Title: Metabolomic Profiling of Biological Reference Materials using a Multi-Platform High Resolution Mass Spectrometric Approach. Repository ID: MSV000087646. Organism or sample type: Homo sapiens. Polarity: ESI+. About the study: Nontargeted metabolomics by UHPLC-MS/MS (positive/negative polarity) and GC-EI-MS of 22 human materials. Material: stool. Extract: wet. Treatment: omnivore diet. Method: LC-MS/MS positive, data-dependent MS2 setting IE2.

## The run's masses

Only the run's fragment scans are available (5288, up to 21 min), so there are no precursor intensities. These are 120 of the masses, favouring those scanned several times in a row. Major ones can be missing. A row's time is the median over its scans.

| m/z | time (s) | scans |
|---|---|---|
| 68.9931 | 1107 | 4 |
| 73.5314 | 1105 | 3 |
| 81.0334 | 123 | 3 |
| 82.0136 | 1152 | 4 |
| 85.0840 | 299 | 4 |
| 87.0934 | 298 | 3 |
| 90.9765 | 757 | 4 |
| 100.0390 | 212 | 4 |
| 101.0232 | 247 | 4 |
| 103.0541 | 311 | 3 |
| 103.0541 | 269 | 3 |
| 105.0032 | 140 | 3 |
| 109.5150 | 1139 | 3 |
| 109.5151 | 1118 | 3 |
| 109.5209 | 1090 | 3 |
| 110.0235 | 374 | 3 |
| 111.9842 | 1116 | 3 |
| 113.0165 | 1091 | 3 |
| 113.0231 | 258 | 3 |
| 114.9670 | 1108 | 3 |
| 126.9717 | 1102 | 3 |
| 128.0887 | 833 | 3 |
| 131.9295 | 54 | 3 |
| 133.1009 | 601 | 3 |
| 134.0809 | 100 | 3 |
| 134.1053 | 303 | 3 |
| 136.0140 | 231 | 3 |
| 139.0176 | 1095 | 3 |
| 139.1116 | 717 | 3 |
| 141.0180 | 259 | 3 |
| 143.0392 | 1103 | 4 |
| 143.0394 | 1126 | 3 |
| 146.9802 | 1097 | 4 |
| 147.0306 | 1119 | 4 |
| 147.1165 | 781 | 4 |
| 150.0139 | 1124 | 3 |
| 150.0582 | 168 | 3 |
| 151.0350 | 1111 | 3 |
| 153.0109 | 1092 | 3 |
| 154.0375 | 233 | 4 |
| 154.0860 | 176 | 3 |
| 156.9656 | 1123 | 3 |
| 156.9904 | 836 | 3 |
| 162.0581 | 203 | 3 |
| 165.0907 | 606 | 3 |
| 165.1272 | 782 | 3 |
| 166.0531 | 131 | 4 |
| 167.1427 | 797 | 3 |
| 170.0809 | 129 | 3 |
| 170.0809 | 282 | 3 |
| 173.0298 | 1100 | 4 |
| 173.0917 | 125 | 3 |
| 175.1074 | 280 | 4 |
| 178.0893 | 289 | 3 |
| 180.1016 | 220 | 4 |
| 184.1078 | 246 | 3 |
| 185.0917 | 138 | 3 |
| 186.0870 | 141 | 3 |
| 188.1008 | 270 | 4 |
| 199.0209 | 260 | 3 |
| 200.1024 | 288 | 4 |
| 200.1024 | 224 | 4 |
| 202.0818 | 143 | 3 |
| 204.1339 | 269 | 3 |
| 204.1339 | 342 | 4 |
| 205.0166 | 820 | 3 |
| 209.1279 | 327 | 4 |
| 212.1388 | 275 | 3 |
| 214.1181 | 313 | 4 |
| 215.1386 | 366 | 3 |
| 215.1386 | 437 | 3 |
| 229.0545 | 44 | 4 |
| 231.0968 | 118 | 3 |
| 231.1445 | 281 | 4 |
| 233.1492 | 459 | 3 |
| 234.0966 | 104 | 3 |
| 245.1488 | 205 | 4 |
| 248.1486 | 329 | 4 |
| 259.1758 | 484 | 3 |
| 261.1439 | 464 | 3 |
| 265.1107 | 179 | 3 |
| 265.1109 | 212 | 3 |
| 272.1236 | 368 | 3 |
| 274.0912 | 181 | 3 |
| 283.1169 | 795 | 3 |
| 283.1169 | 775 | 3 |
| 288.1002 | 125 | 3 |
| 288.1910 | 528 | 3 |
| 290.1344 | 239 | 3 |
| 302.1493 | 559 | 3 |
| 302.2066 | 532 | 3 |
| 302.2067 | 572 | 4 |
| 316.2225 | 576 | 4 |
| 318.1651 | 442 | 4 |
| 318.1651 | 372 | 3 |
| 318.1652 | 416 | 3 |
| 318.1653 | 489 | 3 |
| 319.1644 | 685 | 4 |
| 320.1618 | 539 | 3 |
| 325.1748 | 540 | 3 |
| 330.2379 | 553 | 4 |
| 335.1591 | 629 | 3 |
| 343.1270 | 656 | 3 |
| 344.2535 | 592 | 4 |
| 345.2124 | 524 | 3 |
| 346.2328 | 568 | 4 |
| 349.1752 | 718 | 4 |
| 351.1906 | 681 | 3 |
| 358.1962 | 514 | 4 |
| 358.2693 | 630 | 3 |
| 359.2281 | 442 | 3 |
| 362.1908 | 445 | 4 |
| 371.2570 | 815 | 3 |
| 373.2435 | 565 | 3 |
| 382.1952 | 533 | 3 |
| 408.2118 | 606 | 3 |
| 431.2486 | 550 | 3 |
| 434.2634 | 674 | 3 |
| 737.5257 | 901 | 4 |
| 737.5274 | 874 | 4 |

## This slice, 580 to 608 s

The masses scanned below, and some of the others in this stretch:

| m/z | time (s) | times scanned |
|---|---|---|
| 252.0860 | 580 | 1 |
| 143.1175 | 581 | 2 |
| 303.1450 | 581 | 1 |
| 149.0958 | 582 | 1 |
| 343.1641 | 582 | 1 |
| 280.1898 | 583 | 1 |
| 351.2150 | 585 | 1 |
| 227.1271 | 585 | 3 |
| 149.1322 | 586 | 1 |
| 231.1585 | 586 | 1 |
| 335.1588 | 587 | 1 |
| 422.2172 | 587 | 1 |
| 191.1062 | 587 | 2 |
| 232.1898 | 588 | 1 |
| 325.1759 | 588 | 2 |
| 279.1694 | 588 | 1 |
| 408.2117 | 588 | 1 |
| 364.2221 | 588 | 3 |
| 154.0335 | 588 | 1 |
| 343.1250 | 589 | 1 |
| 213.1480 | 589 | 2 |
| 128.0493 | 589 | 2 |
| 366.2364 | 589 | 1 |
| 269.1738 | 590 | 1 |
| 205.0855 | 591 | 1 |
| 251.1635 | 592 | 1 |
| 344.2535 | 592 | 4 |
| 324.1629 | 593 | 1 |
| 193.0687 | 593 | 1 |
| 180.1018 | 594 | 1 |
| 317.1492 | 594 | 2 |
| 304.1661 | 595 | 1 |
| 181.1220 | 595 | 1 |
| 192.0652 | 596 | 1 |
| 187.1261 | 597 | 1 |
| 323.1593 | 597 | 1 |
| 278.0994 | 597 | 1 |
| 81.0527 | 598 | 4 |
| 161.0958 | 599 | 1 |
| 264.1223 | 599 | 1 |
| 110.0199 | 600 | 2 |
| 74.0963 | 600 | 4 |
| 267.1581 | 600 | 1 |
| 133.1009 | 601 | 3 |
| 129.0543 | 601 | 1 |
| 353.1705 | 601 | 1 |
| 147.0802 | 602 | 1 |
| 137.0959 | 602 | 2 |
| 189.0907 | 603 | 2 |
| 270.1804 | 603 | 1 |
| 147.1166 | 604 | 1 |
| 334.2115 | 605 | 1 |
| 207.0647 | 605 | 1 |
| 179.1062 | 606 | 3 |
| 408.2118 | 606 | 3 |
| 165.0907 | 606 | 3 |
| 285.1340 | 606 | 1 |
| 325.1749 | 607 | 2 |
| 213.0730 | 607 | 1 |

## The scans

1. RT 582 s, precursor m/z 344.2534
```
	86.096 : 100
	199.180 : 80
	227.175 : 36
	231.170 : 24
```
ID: Peaks explained: 231.170 C11H23N2O3+, 227.175 C12H23N2O2+, 199.180 C11H23N2O+, 86.096 C5H12N+. Likely formula C17H33N3O4 ([M+H]+, ion C17H34N3O4+). (p = 1.00).
Ranked candidates for C17H33N3O4 [M+H]+: Ile-Ile-Val, CCC(C)C(N)C(=O)NC(C(=O)NC(C(=O)O)C(C)C)C(C)CC 0.18; Leu-Ile-Val, CCC(C)C(NC(=O)C(N)CC(C)C)C(=O)NC(C(=O)O)C(C)C 0.07; Ile-Leu-Val, CCC(C)C(N)C(=O)NC(CC(C)C)C(=O)NC(C(=O)O)C(C)C 0.07; Leu-Leu-Val, CC(C)CC(N)C(=O)NC(CC(C)C)C(=O)NC(C(=O)O)C(C)C 0.05; other 0.63

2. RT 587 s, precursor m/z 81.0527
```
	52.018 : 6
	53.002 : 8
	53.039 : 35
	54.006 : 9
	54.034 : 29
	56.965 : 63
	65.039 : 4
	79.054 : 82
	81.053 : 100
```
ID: No formula scored well. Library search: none.

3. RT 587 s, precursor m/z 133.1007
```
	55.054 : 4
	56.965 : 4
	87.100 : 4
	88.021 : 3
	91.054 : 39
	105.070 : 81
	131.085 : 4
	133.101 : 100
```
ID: Fragment formulas: 105.070 C8H9+, 91.054 C7H7+, 55.054 C4H7+. Ion formula C10H13+; adduct and structure open. (p = 1.00)

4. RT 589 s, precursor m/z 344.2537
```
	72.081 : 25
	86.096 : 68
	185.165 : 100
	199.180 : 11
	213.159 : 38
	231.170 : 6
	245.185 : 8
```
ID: Assigned product ions: 245.185 C12H25N2O3+, 213.159 C11H21N2O2+, 199.180 C11H23N2O+, 185.165 C10H21N2O+, 86.096 C5H12N+, 72.081 C4H10N+. Tentatively Val-Leu-Ile, CCC(C)C(NC(=O)C(CC(C)C)NC(=O)C(N)C(C)C)C(=O)O or a related isomer (C17H33N3O4, [M+H]+). (p = 0.51)

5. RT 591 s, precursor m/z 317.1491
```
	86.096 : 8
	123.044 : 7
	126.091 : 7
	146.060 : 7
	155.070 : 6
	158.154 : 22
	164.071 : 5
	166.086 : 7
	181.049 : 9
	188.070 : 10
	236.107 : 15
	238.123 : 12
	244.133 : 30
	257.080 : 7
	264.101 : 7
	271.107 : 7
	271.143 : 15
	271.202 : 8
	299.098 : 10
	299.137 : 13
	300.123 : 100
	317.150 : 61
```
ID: Assigned ions: 300.123 C17H18NO4+, 271.143 C16H19N2O2+, 244.133 C15H18NO2+, 238.123 C16H16NO+, 236.107 C16H14NO+, 188.070 C11H10NO2+. Ion formula C17H21N2O4+; adduct and structure open. (p = 0.98)

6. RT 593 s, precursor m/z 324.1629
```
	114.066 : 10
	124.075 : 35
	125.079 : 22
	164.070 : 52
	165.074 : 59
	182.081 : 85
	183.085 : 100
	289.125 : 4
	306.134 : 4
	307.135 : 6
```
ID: Small ions: 124.075 C7H10NO+, 114.066 C4H8N3O+. No formula scored well. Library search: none.

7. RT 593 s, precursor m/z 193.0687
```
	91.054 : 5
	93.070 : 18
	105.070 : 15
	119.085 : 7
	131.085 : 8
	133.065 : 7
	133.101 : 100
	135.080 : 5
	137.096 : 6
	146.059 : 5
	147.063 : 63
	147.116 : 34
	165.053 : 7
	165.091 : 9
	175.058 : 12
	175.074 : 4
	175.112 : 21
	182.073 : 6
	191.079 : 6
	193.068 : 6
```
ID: Reads as siloxane background ion. This scan alone may not settle the call. (p = 0.93)

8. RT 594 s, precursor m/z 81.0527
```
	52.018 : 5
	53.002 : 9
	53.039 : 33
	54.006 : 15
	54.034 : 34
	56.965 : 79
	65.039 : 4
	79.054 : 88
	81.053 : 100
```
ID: No formula scored well. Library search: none.

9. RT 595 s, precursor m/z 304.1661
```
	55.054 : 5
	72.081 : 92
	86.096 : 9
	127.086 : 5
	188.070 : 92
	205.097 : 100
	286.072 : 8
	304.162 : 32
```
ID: Marker ions: 72.081 valine immonium. Formula C16H21N3O3, ion [M+H]+. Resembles Val-trp (CC(C)C(N)C(=O)NC(Cc1c[nH]c2ccccc12)C(=O)O) but not peak for peak; possibly an isomer. Belongs to Organic acids and derivatives > Carboxylic acids and derivatives.

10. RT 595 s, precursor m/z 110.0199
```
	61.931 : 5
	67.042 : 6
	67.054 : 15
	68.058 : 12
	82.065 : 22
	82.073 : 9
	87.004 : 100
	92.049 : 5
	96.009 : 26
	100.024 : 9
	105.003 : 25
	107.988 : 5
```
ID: Reads as inorganic or metal-containing ion. This scan alone may not settle the call. (p = 0.90)

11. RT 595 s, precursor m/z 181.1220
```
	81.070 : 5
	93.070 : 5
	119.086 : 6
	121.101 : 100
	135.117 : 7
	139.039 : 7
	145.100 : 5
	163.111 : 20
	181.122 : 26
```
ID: Assigned product ions: 163.111 C11H15O+, 145.100 C11H13+, 135.117 C10H15+, 121.101 C9H13+, 119.086 C9H11+, 81.070 C6H9+. Likely formula C11H16O2 ([M+H]+, ion C11H17O2+). (p = 0.87)

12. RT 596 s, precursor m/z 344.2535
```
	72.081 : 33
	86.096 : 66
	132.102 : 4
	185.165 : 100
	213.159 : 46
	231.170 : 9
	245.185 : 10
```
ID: Fragments: 213.159 C11H21N2O2+, 185.165 C10H21N2O+, 86.096 C5H12N+. Likely formula C17H33N3O4 ([M+H]+, ion C17H34N3O4+). (p = 0.99). Class: Polypeptides.
Ranked candidates for C17H33N3O4 [M+H]+: Val-Ile-Ile, CCC(C)C(NC(=O)C(NC(=O)C(N)C(C)C)C(C)CC)C(=O)O 0.06; Val-Ile-Leu, CCC(C)C(NC(=O)C(N)C(C)C)C(=O)NC(CC(C)C)C(=O)O 0.04; Val-Leu-Ile, CCC(C)C(NC(=O)C(CC(C)C)NC(=O)C(N)C(C)C)C(=O)O 0.03; other 0.87

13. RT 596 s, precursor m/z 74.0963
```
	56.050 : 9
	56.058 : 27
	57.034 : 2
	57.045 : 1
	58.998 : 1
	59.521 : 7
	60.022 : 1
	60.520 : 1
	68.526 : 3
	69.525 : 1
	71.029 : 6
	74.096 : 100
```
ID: Best ion formula, uncertain: C4H12N+.

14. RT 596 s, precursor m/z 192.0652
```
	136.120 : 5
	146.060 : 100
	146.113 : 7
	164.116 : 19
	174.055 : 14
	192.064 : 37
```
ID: Fragment formulas: 174.055 C10H8NO2+, 146.060 C9H8NO+. Likely formula C10H9NO3 ([M+H]+, ion C10H10NO3+). (p = 0.98).
Ranked candidates for C10H9NO3 [M+H]+: (2-oxo-2,3-dihydro-1H-indol-3-yl)acetic acid, O=C(O)CC1C(O)=Nc2ccccc21 0.17; 5-hydroxyindole-3-acetic acid, O=C(O)Cc1c[nH]c2ccc(O)cc12 0.10; other 0.73

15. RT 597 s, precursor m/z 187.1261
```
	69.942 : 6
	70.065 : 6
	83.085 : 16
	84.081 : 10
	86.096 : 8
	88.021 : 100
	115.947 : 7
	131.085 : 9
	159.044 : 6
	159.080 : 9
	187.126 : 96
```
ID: Assigned product ions: 88.021 C3H6NS+, 84.081 C5H10N+, 83.085 C6H11+. Likely formula C9H18N2S ([M+H]+, ion C9H19N2S+). (p = 0.73)

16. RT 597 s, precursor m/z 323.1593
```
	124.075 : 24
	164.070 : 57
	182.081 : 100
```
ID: Assigned product ions: 182.081 C9H12NO3+, 164.070 C9H10NO2+, 124.075 C7H10NO+. Best ion formula, uncertain: C16H23N2O5+. (p = 0.51)

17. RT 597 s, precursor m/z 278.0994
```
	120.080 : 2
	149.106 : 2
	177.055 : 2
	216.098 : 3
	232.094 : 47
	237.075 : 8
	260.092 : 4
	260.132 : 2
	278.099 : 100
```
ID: Assigned product ions: 237.075 C12H13O5+, 232.094 C11H15NNaO3+, 216.098 C11H15NNaO2+, 177.055 C10H9O3+. Likely formula C12H17NO5 ([M+Na]+, ion C12H17NNaO5+). (p = 0.94)

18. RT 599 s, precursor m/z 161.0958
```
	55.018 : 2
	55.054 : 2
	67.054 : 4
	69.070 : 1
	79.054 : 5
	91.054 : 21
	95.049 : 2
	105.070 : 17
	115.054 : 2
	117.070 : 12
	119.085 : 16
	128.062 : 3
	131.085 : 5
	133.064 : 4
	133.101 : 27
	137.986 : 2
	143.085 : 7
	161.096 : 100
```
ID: Fragments: 143.085 C11H11+, 133.101 C10H13+, 119.085 C9H11+, 117.070 C9H9+, 105.070 C8H9+, 91.054 C7H7+. Ion formula C11H13O+; adduct and structure open. (p = 1.00)

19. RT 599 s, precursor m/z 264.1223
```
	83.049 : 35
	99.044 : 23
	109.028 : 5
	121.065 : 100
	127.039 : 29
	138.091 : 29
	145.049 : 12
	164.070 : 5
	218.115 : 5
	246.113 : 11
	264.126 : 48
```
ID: Fragments: 138.091 C8H12NO+, 127.039 C6H7O3+, 121.065 C8H9O+, 83.049 C5H7O+. Likely formula C14H17NO4 ([M+H]+, ion C14H18NO4+). (p = 0.96) Class: Phenols.

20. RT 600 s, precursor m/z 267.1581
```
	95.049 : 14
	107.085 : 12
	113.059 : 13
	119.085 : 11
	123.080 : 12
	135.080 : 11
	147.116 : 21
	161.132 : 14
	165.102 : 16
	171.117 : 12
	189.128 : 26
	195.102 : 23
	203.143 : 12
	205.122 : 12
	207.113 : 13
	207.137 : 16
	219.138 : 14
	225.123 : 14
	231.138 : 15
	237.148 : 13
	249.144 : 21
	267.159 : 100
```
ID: Assigned product ions: 231.138 C15H19O2+, 219.138 C14H19O2+, 207.137 C13H19O2+, 195.102 C11H15O3+, 189.128 C13H17O+, 147.116 C11H15+. Ion formula C15H23O4+; adduct and structure open. (p = 0.99)

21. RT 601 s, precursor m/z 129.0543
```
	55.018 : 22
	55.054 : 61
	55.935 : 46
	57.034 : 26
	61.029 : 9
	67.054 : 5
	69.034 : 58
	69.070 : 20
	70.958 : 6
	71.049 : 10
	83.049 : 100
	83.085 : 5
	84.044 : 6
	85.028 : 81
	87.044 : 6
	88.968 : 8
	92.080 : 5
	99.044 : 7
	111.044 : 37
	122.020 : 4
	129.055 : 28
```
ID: Fragment formulas: 111.044 C6H7O2+, 85.028 C4H5O2+, 83.049 C5H7O+, 69.034 C4H5O+, 57.034 C3H5O+, 55.054 C4H7+. Ion formula C6H9O3+; adduct and structure open. (p = 1.00)

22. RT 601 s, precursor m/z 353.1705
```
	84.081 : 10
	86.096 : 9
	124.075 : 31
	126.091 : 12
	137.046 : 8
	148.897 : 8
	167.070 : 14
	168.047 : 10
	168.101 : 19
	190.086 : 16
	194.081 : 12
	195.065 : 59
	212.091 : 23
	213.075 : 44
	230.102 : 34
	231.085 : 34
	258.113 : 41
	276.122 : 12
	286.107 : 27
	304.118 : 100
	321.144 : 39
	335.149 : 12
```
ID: Mass differences fit CH4O to 321.144. Best ion formula, uncertain: C17H25N2O6+. This scan alone may not settle the call. (p = 0.75)

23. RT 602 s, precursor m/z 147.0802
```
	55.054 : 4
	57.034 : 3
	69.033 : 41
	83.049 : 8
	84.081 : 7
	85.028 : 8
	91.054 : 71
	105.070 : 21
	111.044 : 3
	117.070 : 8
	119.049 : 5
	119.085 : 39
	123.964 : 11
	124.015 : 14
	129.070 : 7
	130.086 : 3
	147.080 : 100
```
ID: Assigned product ions: 119.085 C9H11+, 117.070 C9H9+, 105.070 C8H9+, 91.054 C7H7+, 83.049 C5H7O+, 69.033 C4H5O+. Ion formula C10H11O+; adduct and structure open. (p = 1.00)

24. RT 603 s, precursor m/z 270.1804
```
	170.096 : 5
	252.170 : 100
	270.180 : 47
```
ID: Fragment formulas: 252.170 C13H22N3O2+, 170.096 C12H12N+. Likely formula C13H23N3O3 ([M+H]+, ion C13H24N3O3+). (p = 0.83)

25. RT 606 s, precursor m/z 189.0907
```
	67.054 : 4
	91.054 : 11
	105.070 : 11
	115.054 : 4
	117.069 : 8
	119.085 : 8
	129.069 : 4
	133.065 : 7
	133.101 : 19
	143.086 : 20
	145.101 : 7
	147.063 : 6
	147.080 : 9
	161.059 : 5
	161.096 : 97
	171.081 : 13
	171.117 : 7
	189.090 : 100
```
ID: Fragment formulas: 171.081 C12H11O+, 161.096 C11H13O+, 143.086 C11H11+, 133.101 C10H13+. Ion formula C12H13O2+; adduct and structure open. (p = 1.00)

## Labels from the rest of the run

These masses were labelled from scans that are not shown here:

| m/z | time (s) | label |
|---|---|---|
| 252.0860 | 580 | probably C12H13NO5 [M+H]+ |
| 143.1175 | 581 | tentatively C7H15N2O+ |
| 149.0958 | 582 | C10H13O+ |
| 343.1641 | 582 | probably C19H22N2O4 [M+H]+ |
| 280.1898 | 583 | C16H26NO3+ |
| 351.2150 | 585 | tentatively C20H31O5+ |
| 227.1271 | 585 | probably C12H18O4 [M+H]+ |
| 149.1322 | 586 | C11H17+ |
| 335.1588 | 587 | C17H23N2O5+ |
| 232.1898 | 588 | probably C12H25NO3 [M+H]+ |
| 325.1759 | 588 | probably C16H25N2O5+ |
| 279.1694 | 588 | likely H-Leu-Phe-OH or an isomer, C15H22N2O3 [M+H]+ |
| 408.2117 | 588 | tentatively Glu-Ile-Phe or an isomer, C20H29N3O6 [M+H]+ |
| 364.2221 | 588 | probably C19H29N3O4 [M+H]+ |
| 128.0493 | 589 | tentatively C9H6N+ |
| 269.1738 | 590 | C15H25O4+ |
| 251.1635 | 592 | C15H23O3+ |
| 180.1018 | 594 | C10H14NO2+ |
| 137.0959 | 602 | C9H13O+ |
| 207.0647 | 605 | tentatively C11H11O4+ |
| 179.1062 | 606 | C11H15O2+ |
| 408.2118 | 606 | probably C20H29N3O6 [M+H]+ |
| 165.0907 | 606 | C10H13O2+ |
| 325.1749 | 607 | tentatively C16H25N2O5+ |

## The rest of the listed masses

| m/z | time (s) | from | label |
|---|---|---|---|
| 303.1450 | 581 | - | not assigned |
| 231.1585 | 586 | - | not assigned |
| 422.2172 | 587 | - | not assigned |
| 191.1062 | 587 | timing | probably [M+H-2H2O]+ of the molecule that gives 227.1271 (C12H18O4) |
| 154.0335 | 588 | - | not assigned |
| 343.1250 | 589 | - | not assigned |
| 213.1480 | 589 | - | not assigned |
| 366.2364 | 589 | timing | probably [M+Na]+ of the molecule that gives 344.2535 (tentatively Val-Leu-Ile or an isomer) |
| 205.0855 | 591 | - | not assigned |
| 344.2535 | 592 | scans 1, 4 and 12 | tentatively Val-Leu-Ile or an isomer, C17H33N3O4 [M+H]+ |
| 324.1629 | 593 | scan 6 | not assigned |
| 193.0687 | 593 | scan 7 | probably a siloxane background ion |
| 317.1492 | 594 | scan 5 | C17H21N2O4+ |
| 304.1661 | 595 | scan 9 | tentatively Val-trp or an isomer, C16H21N3O3 [M+H]+ |
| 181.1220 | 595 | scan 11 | probably C11H16O2 [M+H]+ |
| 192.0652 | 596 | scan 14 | probably C10H9NO3 [M+H]+ |
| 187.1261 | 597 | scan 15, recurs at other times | probably C9H18N2S [M+H]+ (perhaps background, or a peak's tail) |
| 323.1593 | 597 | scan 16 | tentatively C16H23N2O5+ |
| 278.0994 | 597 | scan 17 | probably C12H17NO5 [M+Na]+ |
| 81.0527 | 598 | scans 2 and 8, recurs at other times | not assigned (perhaps background, or a peak's tail) |
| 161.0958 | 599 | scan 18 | C11H13O+ |
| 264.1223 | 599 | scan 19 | probably C14H17NO4 [M+H]+ |
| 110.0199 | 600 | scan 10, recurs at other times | probably an inorganic or metal-containing ion (perhaps background, or a peak's tail) |
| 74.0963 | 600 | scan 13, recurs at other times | tentatively C4H12N+ (perhaps background, or a peak's tail) |
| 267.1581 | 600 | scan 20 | C15H23O4+ |
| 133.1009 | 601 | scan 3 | C10H13+ |
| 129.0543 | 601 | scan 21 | C6H9O3+ |
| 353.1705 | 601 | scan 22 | tentatively C17H25N2O6+ |
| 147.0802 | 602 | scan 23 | C10H11O+ |
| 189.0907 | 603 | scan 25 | C12H13O2+ |
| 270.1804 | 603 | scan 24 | probably C13H23N3O3 [M+H]+ |
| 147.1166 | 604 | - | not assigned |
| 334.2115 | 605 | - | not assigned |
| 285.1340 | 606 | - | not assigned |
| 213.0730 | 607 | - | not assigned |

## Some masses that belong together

- At 585 s, 2 masses probably come from one molecule, C12H18O4: 227.1271 [M+H]+ and 191.1062 [M+H-2H2O]+.
- At 592 s, 2 masses probably come from one molecule, tentatively Val-Leu-Ile or an isomer (C17H33N3O4): 344.2535 [M+H]+ and 366.2364 [M+Na]+.